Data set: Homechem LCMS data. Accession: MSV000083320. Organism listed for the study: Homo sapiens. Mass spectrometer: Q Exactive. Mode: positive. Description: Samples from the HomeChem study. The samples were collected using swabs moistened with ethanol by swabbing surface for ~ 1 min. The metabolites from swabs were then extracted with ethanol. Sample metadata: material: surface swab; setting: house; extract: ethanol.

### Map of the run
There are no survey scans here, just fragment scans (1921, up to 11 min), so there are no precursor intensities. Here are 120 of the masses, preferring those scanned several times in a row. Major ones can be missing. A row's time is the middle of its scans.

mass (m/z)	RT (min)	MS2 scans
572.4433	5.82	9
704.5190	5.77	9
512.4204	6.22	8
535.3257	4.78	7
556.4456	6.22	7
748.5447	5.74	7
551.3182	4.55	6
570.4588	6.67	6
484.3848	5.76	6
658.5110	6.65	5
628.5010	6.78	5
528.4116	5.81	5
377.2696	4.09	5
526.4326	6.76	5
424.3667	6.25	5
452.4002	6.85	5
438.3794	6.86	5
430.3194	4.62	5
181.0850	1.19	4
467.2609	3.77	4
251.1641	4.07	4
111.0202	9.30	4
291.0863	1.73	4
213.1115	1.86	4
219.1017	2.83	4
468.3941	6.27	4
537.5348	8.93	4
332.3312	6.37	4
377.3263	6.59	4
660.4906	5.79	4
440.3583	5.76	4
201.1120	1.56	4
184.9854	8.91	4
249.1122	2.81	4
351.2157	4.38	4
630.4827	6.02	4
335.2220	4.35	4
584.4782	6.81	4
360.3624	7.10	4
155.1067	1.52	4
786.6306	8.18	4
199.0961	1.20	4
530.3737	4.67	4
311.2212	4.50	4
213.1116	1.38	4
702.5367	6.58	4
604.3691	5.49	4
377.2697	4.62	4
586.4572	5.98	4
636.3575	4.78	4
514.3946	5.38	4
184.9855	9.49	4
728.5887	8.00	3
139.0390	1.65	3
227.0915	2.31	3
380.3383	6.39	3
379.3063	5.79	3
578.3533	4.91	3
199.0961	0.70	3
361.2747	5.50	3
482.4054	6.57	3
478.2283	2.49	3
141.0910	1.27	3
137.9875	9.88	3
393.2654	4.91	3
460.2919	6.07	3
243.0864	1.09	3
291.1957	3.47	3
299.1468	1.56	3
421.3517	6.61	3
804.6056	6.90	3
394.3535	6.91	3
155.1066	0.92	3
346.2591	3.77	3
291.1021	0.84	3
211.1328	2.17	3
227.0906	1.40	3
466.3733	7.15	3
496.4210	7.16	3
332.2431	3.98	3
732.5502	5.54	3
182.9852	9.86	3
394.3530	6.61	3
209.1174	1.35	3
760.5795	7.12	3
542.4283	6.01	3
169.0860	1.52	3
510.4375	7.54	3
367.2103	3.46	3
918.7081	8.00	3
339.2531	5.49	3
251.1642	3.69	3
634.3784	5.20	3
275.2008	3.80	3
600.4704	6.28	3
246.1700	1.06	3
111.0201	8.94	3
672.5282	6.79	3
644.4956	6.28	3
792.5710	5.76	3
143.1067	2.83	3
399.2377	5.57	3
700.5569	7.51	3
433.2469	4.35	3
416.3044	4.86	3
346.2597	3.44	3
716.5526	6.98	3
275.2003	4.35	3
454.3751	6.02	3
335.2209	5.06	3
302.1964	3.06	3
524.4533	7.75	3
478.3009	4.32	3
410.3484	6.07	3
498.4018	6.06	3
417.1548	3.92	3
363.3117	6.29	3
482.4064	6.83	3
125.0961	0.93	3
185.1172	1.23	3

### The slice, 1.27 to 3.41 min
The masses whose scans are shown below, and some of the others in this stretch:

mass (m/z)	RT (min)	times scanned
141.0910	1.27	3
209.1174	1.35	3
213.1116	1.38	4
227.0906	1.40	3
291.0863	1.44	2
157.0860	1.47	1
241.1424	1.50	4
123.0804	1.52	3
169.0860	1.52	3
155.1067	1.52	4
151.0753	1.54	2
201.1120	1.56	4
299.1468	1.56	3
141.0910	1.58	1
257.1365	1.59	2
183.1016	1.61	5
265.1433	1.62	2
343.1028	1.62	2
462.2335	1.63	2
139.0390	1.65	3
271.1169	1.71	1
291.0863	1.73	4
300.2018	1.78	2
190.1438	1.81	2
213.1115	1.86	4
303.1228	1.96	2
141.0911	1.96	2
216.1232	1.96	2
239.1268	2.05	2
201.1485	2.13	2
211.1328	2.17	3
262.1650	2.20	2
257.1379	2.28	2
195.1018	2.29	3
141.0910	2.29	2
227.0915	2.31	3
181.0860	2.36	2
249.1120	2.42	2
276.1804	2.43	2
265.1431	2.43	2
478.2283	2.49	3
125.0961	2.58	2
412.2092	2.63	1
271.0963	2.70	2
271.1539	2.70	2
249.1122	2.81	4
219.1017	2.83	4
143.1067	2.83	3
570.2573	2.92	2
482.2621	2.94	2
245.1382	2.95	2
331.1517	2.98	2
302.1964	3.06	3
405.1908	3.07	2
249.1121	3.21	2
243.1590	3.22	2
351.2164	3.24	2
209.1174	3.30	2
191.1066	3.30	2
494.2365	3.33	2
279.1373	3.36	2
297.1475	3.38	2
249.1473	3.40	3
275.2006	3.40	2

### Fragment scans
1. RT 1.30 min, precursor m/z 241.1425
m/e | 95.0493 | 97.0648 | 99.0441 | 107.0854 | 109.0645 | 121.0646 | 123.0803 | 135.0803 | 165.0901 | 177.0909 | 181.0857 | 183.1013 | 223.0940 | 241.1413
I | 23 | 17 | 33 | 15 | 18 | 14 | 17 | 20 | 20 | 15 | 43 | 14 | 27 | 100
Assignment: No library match. No confident formula. Small ions: 135.0803 C9H11O+, 123.0803 C8H11O+, 121.0646 C8H9O+, 109.0645 C7H9O+, 107.0854 C8H11+, 99.0441 C5H7O2+, 97.0648 C6H9O+, 95.0493 C6H7O+.

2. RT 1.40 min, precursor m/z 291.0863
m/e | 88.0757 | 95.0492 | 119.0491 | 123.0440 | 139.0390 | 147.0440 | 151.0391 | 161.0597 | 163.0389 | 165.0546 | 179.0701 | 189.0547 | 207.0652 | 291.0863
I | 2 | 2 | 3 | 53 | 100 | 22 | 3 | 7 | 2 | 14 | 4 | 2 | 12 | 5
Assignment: Level 2: epicatechin | C15H14O6 | [M+H]+ | Oc1cc(O)c2c(c1)OC(c1ccc(O)c(O)c1)C(O)C2 Alternative with the same formula: 3`,4,4`,5,7-Pentahydroxyflavan (Oc1cc(O)c2c(c1)OC(c1ccc(O)c(O)c1)CC2O). Compound class: Phenylpropanoids and polyketides > Flavonoids.
Fragment ions: 291.0863 = C15H15O6+ (precursor); 207.0652 = C11H11O4+ (loss of C4H4O2); 189.0547 = C11H9O3+; 179.0701 = C10H11O3+; 165.0546 = C9H9O3+; 163.0389 = C9H7O3+; 161.0597 = C10H9O2+; 151.0391 = C8H7O3+; 147.0440 = C9H7O2+; 139.0390 = C7H7O3+; 123.0440 = C7H7O2+; 119.0491 = C8H7O+; 95.0492 = C6H7O+

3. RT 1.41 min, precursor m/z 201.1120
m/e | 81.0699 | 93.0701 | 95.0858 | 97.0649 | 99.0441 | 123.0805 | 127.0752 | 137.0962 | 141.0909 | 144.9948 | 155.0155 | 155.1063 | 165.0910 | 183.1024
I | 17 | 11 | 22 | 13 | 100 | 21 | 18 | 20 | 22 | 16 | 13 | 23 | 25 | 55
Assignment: Ion formula C10H17O4+; adduct and structure open. Estimated probability 1.00.
Fragment ions: 183.1024 = C10H15O3+ (loss of H2O); 165.0910 = C10H13O2+ (loss of 2 H2O); 155.1063 = C9H15O2+ (loss of CH2O2); 141.0909 = C8H13O2+ (loss of C2H4O2); 137.0962 = C9H13O+ (loss of CH2O2 + H2O); 127.0752 = C7H11O2+ (loss of C3H6O2); 123.0805 = C8H11O+ (loss of C2H6O3); 99.0441 = C5H7O2+; 97.0649 = C6H9O+; 95.0858 = C7H11+; 93.0701 = C7H9+; 81.0699 = C6H9+

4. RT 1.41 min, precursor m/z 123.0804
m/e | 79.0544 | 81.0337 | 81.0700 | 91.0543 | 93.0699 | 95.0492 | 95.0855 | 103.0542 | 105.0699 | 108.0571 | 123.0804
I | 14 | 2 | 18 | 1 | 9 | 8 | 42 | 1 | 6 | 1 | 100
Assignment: Ion formula C8H11O+; adduct and structure open. Estimated probability 1.00.
Fragment ions: 123.0804 = C8H11O+ (precursor); 105.0699 = C8H9+ (loss of H2O); 95.0855 = C7H11+ (loss of CO); 95.0492 = C6H7O+ (loss of C2H4); 93.0699 = C7H9+ (loss of CH2O); 81.0700 = C6H9+ (loss of C2H2O); 81.0337 = C5H5O+ (loss of C3H6); 79.0544 = C6H7+ (loss of C2H4O)

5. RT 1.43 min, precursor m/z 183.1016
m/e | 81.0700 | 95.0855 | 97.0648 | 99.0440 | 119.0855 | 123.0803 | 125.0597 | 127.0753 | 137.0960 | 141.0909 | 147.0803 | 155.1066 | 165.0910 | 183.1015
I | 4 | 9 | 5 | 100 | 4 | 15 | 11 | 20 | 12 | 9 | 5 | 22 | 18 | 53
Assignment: Ion formula C10H15O3+; adduct and structure open. Estimated probability 1.00.
Fragment ions: 183.1015 = C10H15O3+ (precursor); 165.0910 = C10H13O2+ (loss of H2O); 155.1066 = C9H15O2+ (loss of CO); 147.0803 = C10H11O+ (loss of 2 H2O); 141.0909 = C8H13O2+ (loss of C2H2O); 137.0960 = C9H13O+ (loss of CH2O2); 127.0753 = C7H11O2+ (loss of C3H4O); 125.0597 = C7H9O2+ (loss of C3H6O); 123.0803 = C8H11O+ (loss of C2H4O2); 119.0855 = C9H11+ (loss of CH2O2 + H2O); 99.0440 = C5H7O2+ (loss of C5H8O); 97.0648 = C6H9O+ (loss of C4H6O2); 95.0855 = C7H11+ (loss of C3H4O3); 81.0700 = C6H9+

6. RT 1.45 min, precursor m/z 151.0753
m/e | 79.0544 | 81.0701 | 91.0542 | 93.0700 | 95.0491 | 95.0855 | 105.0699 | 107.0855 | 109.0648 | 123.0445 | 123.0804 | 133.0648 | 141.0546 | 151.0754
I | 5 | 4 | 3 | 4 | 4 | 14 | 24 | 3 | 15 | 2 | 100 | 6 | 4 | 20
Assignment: Ion formula C9H11O2+; adduct and structure open. Estimated probability 1.00.
Fragment ions: 151.0754 = C9H11O2+ (precursor); 133.0648 = C9H9O+ (loss of H2O); 123.0804 = C8H11O+ (loss of CO); 109.0648 = C7H9O+ (loss of C2H2O); 105.0699 = C8H9+ (loss of CH2O2); 95.0855 = C7H11+ (loss of C2O2); 95.0491 = C6H7O+ (loss of C3H4O); 81.0701 = C6H9+ (loss of C3H2O2); 79.0544 = C6H7+ (loss of C3H4O2)

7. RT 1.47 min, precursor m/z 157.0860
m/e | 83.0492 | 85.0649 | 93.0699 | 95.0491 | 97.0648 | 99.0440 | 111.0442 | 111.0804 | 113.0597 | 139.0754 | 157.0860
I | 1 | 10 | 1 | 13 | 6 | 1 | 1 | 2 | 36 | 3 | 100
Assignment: Ion formula C8H13O3+; adduct and structure open. Estimated probability 1.00.
Fragment ions: 157.0860 = C8H13O3+ (precursor); 139.0754 = C8H11O2+ (loss of H2O); 113.0597 = C6H9O2+ (loss of C2H4O); 111.0804 = C7H11O+ (loss of CH2O2); 97.0648 = C6H9O+ (loss of C2H4O2); 95.0491 = C6H7O+ (loss of C2H6O2); 85.0649 = C5H9O+ (loss of C3H4O2)

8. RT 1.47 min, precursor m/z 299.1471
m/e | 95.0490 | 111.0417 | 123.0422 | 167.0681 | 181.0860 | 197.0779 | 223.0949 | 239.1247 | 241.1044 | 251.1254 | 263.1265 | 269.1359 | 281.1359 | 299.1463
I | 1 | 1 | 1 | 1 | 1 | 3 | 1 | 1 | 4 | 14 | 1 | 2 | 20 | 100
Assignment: C13H24NaO6+; most likely C13H24O6 as [M+Na]+. No structure assigned. Estimated probability 0.93.
Fragment ions: 299.1463 = C13H24NaO6+ (precursor); 281.1359 = C13H22NaO5+ (loss of H2O); 269.1359 = C12H22NaO5+ (loss of CH2O); 251.1254 = C12H20NaO4+ (loss of CH4O2); 241.1044 = C10H18NaO5+ (loss of C3H6O); 239.1247 = C11H20NaO4+ (loss of C2H4O2); 223.0949 = C10H16NaO4+ (loss of C3H8O2); 197.0779 = C8H14NaO4+; 181.0860 = C10H13O3+; 167.0681 = C7H12NaO3+; 123.0422 = C5H8NaO2+; 111.0417 = C4H8NaO2+; 95.0490 = C6H7O+

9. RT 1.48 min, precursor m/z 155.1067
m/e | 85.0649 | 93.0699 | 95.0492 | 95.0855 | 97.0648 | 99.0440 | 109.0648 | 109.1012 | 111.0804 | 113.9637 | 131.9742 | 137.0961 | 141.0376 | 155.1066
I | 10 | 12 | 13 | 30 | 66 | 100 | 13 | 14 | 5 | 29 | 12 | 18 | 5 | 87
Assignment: Ion formula C9H15O2+; adduct and structure open. Possibly formed in the source. Estimated probability 1.00.
Fragment ions: 155.1066 = C9H15O2+ (precursor); 137.0961 = C9H13O+ (loss of H2O); 111.0804 = C7H11O+ (loss of C2H4O); 109.1012 = C8H13+ (loss of CH2O2); 109.0648 = C7H9O+ (loss of C2H6O); 99.0440 = C5H7O2+ (loss of C4H8); 97.0648 = C6H9O+ (loss of C3H6O); 95.0855 = C7H11+ (loss of C2H4O2); 95.0492 = C6H7O+ (loss of C3H8O); 93.0699 = C7H9+ (loss of C2H6O2); 85.0649 = C5H9O+ (loss of C4H6O)

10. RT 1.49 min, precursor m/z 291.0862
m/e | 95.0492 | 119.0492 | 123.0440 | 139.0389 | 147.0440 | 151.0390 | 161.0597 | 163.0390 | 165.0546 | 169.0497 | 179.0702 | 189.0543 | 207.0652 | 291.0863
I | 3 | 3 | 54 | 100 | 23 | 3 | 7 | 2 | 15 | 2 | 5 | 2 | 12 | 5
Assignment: Neutral formula C15H14O6 ([M+H]+); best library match epicatechin, SMILES Oc1cc(O)c2c(c1)OC(c1ccc(O)c(O)c1)C(O)C2. The spectrum does not separate it from 3`,4,4`,5,7-Pentahydroxyflavan (Oc1cc(O)c2c(c1)OC(c1ccc(O)c(O)c1)CC2O). Belongs to Flavonoids.
Fragment ions: 291.0863 = C15H15O6+ (precursor); 207.0652 = C11H11O4+ (loss of C4H4O2); 189.0543 = C11H9O3+; 179.0702 = C10H11O3+; 169.0497 = C8H9O4+; 165.0546 = C9H9O3+; 163.0390 = C9H7O3+; 161.0597 = C10H9O2+; 151.0390 = C8H7O3+; 147.0440 = C9H7O2+; 139.0389 = C7H7O3+; 123.0440 = C7H7O2+; 119.0492 = C8H7O+; 95.0492 = C6H7O+

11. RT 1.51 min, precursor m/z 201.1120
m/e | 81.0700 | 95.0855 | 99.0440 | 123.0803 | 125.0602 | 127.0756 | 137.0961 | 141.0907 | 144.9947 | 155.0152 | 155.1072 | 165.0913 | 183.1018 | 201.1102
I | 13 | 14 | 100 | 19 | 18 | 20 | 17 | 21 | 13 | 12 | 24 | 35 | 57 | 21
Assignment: Ion formula C10H17O4+; adduct and structure open. Estimated probability 1.00.
Fragment ions: 201.1102 = C10H17O4+ (precursor); 183.1018 = C10H15O3+ (loss of H2O); 165.0913 = C10H13O2+ (loss of 2 H2O); 155.1072 = C9H15O2+ (loss of CH2O2); 141.0907 = C8H13O2+ (loss of C2H4O2); 137.0961 = C9H13O+ (loss of CH2O2 + H2O); 127.0756 = C7H11O2+ (loss of C3H6O2); 125.0602 = C7H9O2+ (loss of C3H8O2); 123.0803 = C8H11O+ (loss of C2H6O3); 99.0440 = C5H7O2+; 95.0855 = C7H11+; 81.0700 = C6H9+

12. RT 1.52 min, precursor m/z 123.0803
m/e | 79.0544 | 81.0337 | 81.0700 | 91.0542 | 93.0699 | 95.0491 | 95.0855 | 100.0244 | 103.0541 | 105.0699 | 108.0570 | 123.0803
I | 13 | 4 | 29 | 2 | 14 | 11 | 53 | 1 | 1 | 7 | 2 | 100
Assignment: Ion formula C8H11O+; adduct and structure open. Estimated probability 1.00.
Fragment ions: 123.0803 = C8H11O+ (precursor); 105.0699 = C8H9+ (loss of H2O); 95.0855 = C7H11+ (loss of CO); 95.0491 = C6H7O+ (loss of C2H4); 93.0699 = C7H9+ (loss of CH2O); 91.0542 = C7H7+ (loss of CH4O); 81.0700 = C6H9+ (loss of C2H2O); 81.0337 = C5H5O+ (loss of C3H6); 79.0544 = C6H7+ (loss of C2H4O)

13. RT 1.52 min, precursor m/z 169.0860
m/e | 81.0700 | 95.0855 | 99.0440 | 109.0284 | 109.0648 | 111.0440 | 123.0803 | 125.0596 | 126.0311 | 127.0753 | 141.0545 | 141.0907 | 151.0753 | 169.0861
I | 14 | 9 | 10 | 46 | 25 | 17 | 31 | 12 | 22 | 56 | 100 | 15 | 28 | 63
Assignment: Ion formula C9H13O3+; adduct and structure open. Estimated probability 1.00.
Fragment ions: 169.0861 = C9H13O3+ (precursor); 151.0753 = C9H11O2+ (loss of H2O); 141.0907 = C8H13O2+ (loss of CO); 141.0545 = C7H9O3+ (loss of C2H4); 127.0753 = C7H11O2+ (loss of C2H2O); 126.0311 = C6H6O3+•; 125.0596 = C7H9O2+ (loss of C2H4O); 123.0803 = C8H11O+ (loss of CH2O2); 111.0440 = C6H7O2+ (loss of C3H6O); 109.0648 = C7H9O+ (loss of C2H4O2); 109.0284 = C6H5O2+ (loss of C3H8O); 99.0440 = C5H7O2+ (loss of C4H6O); 95.0855 = C7H11+ (loss of C2H2O3); 81.0700 = C6H9+ (loss of C3H4O3)

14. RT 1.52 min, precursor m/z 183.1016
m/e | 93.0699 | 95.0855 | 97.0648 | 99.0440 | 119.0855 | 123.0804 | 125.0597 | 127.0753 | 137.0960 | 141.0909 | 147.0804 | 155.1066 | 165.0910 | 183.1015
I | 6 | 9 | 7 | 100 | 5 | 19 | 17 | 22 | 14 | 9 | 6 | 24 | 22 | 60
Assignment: Ion formula C10H15O3+; adduct and structure open. Estimated probability 1.00.
Fragment ions: 183.1015 = C10H15O3+ (precursor); 165.0910 = C10H13O2+ (loss of H2O); 155.1066 = C9H15O2+ (loss of CO); 147.0804 = C10H11O+ (loss of 2 H2O); 141.0909 = C8H13O2+ (loss of C2H2O); 137.0960 = C9H13O+ (loss of CH2O2); 127.0753 = C7H11O2+ (loss of C3H4O); 125.0597 = C7H9O2+ (loss of C3H6O); 123.0804 = C8H11O+ (loss of C2H4O2); 119.0855 = C9H11+ (loss of CH2O2 + H2O); 99.0440 = C5H7O2+ (loss of C5H8O); 97.0648 = C6H9O+ (loss of C4H6O2); 95.0855 = C7H11+ (loss of C3H4O3); 93.0699 = C7H9+ (loss of C3H6O3)

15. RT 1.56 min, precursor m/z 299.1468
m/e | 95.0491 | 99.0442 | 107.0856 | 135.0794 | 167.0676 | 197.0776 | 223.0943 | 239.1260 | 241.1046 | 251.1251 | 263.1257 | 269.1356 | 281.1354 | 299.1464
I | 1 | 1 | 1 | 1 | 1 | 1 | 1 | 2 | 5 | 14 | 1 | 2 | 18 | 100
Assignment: C13H24NaO6+; most likely C13H24O6 as [M+Na]+. No structure assigned. Estimated probability 0.94.
Fragment ions: 299.1464 = C13H24NaO6+ (precursor); 281.1354 = C13H22NaO5+ (loss of H2O); 269.1356 = C12H22NaO5+ (loss of CH2O); 251.1251 = C12H20NaO4+ (loss of CH4O2); 241.1046 = C10H18NaO5+ (loss of C3H6O); 239.1260 = C11H20NaO4+ (loss of C2H4O2); 223.0943 = C10H16NaO4+ (loss of C3H8O2); 197.0776 = C8H14NaO4+; 167.0676 = C7H12NaO3+; 99.0442 = C5H7O2+; 95.0491 = C6H7O+

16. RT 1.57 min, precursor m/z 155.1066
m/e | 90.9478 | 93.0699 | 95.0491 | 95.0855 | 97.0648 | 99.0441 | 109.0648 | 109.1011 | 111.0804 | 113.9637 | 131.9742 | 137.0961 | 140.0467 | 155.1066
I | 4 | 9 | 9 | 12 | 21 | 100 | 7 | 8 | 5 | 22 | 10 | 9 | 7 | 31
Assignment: Ion formula C9H15O2+; adduct and structure open. Possibly formed in the source. Estimated probability 1.00.
Fragment ions: 155.1066 = C9H15O2+ (precursor); 137.0961 = C9H13O+ (loss of H2O); 111.0804 = C7H11O+ (loss of C2H4O); 109.1011 = C8H13+ (loss of CH2O2); 109.0648 = C7H9O+ (loss of C2H6O); 99.0441 = C5H7O2+ (loss of C4H8); 97.0648 = C6H9O+ (loss of C3H6O); 95.0855 = C7H11+ (loss of C2H4O2); 95.0491 = C6H7O+ (loss of C3H8O); 93.0699 = C7H9+ (loss of C2H6O2)

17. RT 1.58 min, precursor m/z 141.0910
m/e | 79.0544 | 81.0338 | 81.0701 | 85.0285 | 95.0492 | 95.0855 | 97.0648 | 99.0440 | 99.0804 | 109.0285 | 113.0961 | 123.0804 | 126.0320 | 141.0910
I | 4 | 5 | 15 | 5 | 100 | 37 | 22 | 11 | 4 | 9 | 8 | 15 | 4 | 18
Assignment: Ion formula C8H13O2+; adduct and structure open. Estimated probability 1.00.
Fragment ions: 141.0910 = C8H13O2+ (precursor); 123.0804 = C8H11O+ (loss of H2O); 113.0961 = C7H13O+ (loss of CO); 99.0804 = C6H11O+ (loss of C2H2O); 99.0440 = C5H7O2+ (loss of C3H6); 97.0648 = C6H9O+ (loss of C2H4O); 95.0855 = C7H11+ (loss of CH2O2); 95.0492 = C6H7O+ (loss of C2H6O); 85.0285 = C4H5O2+ (loss of C4H8); 81.0701 = C6H9+ (loss of C2H4O2); 81.0338 = C5H5O+ (loss of C3H8O)

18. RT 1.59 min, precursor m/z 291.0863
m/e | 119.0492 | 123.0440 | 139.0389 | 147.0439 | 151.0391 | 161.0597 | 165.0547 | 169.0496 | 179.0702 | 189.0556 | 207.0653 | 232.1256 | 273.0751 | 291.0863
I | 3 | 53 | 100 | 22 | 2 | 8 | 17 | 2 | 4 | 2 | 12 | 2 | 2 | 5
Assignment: [M+H]+ of epicatechin (C15H14O6); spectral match. Oc1cc(O)c2c(c1)OC(c1ccc(O)c(O)c1)C(O)C2 Could also be 3`,4,4`,5,7-Pentahydroxyflavan (Oc1cc(O)c2c(c1)OC(c1ccc(O)c(O)c1)CC2O). Belongs to Phenylpropanoids and polyketides > Flavonoids.
Fragment ions: 291.0863 = C15H15O6+ (precursor); 273.0751 = C15H13O5+ (loss of H2O); 207.0653 = C11H11O4+ (loss of C4H4O2); 189.0556 = C11H9O3+; 179.0702 = C10H11O3+; 169.0496 = C8H9O4+; 165.0547 = C9H9O3+; 161.0597 = C10H9O2+; 151.0391 = C8H7O3+; 147.0439 = C9H7O2+; 139.0389 = C7H7O3+; 123.0440 = C7H7O2+; 119.0492 = C8H7O+

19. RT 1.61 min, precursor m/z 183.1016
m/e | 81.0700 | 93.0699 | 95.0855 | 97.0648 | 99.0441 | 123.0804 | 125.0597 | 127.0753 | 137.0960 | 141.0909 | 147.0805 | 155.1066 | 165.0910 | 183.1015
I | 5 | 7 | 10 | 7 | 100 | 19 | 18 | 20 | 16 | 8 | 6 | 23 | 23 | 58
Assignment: Ion formula C10H15O3+; adduct and structure open. Estimated probability 1.00.
Fragment ions: 183.1015 = C10H15O3+ (precursor); 165.0910 = C10H13O2+ (loss of H2O); 155.1066 = C9H15O2+ (loss of CO); 147.0805 = C10H11O+ (loss of 2 H2O); 141.0909 = C8H13O2+ (loss of C2H2O); 137.0960 = C9H13O+ (loss of CH2O2); 127.0753 = C7H11O2+ (loss of C3H4O); 125.0597 = C7H9O2+ (loss of C3H6O); 123.0804 = C8H11O+ (loss of C2H4O2); 99.0441 = C5H7O2+ (loss of C5H8O); 97.0648 = C6H9O+ (loss of C4H6O2); 95.0855 = C7H11+ (loss of C3H4O3); 93.0699 = C7H9+ (loss of C3H6O3); 81.0700 = C6H9+

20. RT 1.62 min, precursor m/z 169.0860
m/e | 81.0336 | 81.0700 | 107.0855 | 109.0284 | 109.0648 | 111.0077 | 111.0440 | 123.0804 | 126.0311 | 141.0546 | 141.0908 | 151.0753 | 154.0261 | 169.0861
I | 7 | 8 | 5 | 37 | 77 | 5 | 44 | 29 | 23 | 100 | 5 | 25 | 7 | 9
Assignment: Ion formula C9H13O3+; adduct and structure open. Estimated probability 1.00.
Fragment ions: 169.0861 = C9H13O3+ (precursor); 151.0753 = C9H11O2+ (loss of H2O); 141.0908 = C8H13O2+ (loss of CO); 141.0546 = C7H9O3+ (loss of C2H4); 126.0311 = C6H6O3+•; 123.0804 = C8H11O+ (loss of CH2O2); 111.0440 = C6H7O2+ (loss of C3H6O); 111.0077 = C5H3O3+ (loss of C4H10); 109.0648 = C7H9O+ (loss of C2H4O2); 109.0284 = C6H5O2+ (loss of C3H8O); 107.0855 = C8H11+ (loss of CH2O3); 81.0700 = C6H9+ (loss of C3H4O3); 81.0336 = C5H5O+ (loss of C4H8O2)

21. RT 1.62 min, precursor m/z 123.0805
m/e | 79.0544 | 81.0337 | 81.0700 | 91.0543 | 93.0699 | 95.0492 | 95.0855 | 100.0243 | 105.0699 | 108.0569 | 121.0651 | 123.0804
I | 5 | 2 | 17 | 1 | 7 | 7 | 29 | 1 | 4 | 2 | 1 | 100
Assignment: Ion formula C8H11O+; adduct and structure open. Estimated probability 1.00.
Fragment ions: 123.0804 = C8H11O+ (precursor); 105.0699 = C8H9+ (loss of H2O); 95.0855 = C7H11+ (loss of CO); 95.0492 = C6H7O+ (loss of C2H4); 93.0699 = C7H9+ (loss of CH2O); 91.0543 = C7H7+ (loss of CH4O); 81.0700 = C6H9+ (loss of C2H2O); 81.0337 = C5H5O+ (loss of C3H6); 79.0544 = C6H7+ (loss of C2H4O)

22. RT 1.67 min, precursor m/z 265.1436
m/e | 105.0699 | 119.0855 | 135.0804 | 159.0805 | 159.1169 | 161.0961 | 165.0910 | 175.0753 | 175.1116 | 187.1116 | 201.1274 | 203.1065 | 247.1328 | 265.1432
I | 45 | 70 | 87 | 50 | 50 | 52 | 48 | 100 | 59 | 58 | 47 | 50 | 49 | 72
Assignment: Ion formula C15H21O4+; adduct and structure open. Estimated probability 1.00.
Fragment ions: 265.1432 = C15H21O4+ (precursor); 247.1328 = C15H19O3+ (loss of H2O); 203.1065 = C13H15O2+ (loss of C2H6O2); 201.1274 = C14H17O+ (loss of CH2O2 + H2O); 187.1116 = C13H15O+ (loss of C2H6O3); 175.1116 = C12H15O+ (loss of C3H6O3); 175.0753 = C11H11O2+ (loss of C4H10O2); 165.0910 = C10H13O2+; 161.0961 = C11H13O+; 159.1169 = C12H15+; 159.0805 = C11H11O+; 135.0804 = C9H11O+; 119.0855 = C9H11+; 105.0699 = C8H9+

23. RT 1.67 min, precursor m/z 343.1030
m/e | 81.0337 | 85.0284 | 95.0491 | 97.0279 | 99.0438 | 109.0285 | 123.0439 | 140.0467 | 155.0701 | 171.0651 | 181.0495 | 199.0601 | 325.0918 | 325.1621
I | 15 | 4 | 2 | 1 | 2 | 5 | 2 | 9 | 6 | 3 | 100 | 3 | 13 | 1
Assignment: Ion formula C15H19O9+; adduct and structure open. Estimated probability 1.00. Class: Tannins.
Fragment ions: 325.0918 = C15H17O8+ (loss of H2O); 181.0495 = C9H9O4+; 155.0701 = C8H11O3+; 109.0285 = C6H5O2+; 85.0284 = C4H5O2+; 81.0337 = C5H5O+

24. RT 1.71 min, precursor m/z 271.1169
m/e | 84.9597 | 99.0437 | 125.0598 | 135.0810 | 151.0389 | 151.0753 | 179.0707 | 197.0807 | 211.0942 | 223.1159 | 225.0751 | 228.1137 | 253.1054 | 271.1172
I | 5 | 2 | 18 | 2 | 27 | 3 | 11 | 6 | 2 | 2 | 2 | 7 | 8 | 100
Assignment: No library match. Tentative formulas, best first: C13H19O6+, score 0.81. If right, neutral C13H18O6, [M+H]+. Assuming C13H19O6+: peaks explained: 225.0751 C11H13O5+, 197.0807 C10H13O4+, 179.0707 C10H11O3+, 151.0753 C9H11O2+, 151.0389 C8H7O3+, 135.0810 C9H11O+, 125.0598 C7H9O2+, 99.0437 C5H7O2+. Precursor loses H2O to 253.1054, C6H10O4 to 125.0598.

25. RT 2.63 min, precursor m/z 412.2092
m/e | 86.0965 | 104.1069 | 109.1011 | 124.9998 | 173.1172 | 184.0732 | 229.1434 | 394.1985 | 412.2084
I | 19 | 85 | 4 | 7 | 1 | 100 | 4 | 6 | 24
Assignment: A weak lead: LPC 9:1;O, C17H34NO8P, [M+H]+. Estimated probability 0.75.
Fragment ions: 412.2084 = C17H35NO8P+ (precursor); 394.1985 = C17H33NO7P+ (loss of H2O); 229.1434 = C12H21O4+; 184.0732 = C5H15NO4P+; 124.9998 = C2H6O4P+; 109.1011 = C8H13+; 104.1069 = C5H14NO+; 86.0965 = C5H12N+

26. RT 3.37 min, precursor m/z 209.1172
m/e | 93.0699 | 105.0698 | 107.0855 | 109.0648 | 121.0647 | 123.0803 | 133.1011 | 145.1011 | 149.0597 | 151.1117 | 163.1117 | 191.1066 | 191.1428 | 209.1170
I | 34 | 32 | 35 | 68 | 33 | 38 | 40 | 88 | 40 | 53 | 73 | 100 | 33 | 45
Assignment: Ion formula C12H17O3+; adduct and structure open. Estimated probability 1.00.
Fragment ions: 209.1170 = C12H17O3+ (precursor); 191.1066 = C12H15O2+ (loss of H2O); 163.1117 = C11H15O+ (loss of CH2O2); 151.1117 = C10H15O+ (loss of C2H2O2); 149.0597 = C9H9O2+ (loss of C3H8O); 145.1011 = C11H13+ (loss of CH2O2 + H2O); 133.1011 = C10H13+ (loss of C2H4O3); 123.0803 = C8H11O+ (loss of C4H6O2); 121.0647 = C8H9O+ (loss of C4H8O2); 109.0648 = C7H9O+; 107.0855 = C8H11+; 105.0698 = C8H9+; 93.0699 = C7H9+

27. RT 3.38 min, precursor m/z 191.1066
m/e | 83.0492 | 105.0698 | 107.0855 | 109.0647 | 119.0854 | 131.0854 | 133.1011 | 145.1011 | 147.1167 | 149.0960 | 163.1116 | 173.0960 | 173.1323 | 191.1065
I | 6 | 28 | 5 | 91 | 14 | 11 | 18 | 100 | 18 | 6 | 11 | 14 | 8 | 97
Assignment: Ion formula C12H15O2+; adduct and structure open. Estimated probability 1.00.
Fragment ions: 191.1065 = C12H15O2+ (precursor); 173.0960 = C12H13O+ (loss of H2O); 163.1116 = C11H15O+ (loss of CO); 149.0960 = C10H13O+ (loss of C2H2O); 147.1167 = C11H15+ (loss of CO2); 145.1011 = C11H13+ (loss of CH2O2); 133.1011 = C10H13+ (loss of C2H2O2); 131.0854 = C10H11+ (loss of C2H4O2); 119.0854 = C9H11+ (loss of C3H4O2); 109.0647 = C7H9O+ (loss of C5H6O); 107.0855 = C8H11+ (loss of C4H4O2); 105.0698 = C8H9+ (loss of C4H6O2); 83.0492 = C5H7O+

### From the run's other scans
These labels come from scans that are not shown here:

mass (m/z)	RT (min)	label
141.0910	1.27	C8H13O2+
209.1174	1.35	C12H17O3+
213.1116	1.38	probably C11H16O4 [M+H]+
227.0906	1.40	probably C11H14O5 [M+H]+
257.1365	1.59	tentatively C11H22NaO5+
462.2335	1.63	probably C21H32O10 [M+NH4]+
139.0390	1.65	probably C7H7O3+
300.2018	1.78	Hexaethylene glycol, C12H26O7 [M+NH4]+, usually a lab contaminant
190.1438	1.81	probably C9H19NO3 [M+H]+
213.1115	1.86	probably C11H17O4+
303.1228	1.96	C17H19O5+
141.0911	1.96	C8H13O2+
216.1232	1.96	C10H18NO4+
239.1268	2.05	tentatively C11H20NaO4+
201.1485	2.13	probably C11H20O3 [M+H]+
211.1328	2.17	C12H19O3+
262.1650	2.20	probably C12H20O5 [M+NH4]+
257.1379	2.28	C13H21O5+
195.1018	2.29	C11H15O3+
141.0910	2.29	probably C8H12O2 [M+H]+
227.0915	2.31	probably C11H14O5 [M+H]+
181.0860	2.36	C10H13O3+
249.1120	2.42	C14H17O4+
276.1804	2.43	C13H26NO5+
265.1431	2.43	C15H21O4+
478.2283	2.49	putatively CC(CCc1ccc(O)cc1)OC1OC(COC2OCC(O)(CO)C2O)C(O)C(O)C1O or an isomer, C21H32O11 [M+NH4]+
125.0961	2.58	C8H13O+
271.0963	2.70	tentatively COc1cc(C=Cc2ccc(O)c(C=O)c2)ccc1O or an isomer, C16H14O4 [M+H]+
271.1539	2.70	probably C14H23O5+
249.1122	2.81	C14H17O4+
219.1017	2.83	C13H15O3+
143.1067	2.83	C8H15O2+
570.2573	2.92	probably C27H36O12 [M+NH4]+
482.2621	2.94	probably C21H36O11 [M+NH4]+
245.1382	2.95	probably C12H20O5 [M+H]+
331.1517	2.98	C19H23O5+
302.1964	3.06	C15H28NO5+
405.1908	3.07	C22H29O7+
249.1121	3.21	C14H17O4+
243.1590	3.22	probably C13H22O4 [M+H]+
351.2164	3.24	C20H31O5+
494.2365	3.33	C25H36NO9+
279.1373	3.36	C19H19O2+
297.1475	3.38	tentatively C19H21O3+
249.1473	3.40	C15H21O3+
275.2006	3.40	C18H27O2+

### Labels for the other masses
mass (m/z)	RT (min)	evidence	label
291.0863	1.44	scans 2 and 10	putatively epicatechin or an isomer, C15H14O6 [M+H]+
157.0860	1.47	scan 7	C8H13O3+
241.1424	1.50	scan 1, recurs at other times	no label (perhaps background, or a peak's tail)
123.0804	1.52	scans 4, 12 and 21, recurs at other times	C8H11O+ (perhaps background, or a peak's tail)
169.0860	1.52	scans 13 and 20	C9H13O3+
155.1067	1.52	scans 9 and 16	C9H15O2+
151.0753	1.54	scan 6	C9H11O2+
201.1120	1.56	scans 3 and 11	C10H17O4+
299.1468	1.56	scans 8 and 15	probably C13H24O6 [M+Na]+
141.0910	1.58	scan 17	C8H13O2+
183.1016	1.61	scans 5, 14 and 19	C10H15O3+
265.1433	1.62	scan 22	C15H21O4+
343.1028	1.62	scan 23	C15H19O9+
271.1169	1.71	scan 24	no label
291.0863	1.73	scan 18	putatively epicatechin or an isomer, C15H14O6 [M+H]+
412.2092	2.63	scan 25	tentatively LPC 9:1;O, C17H34NO8P [M+H]+
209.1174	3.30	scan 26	C12H17O3+
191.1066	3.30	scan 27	C12H15O2+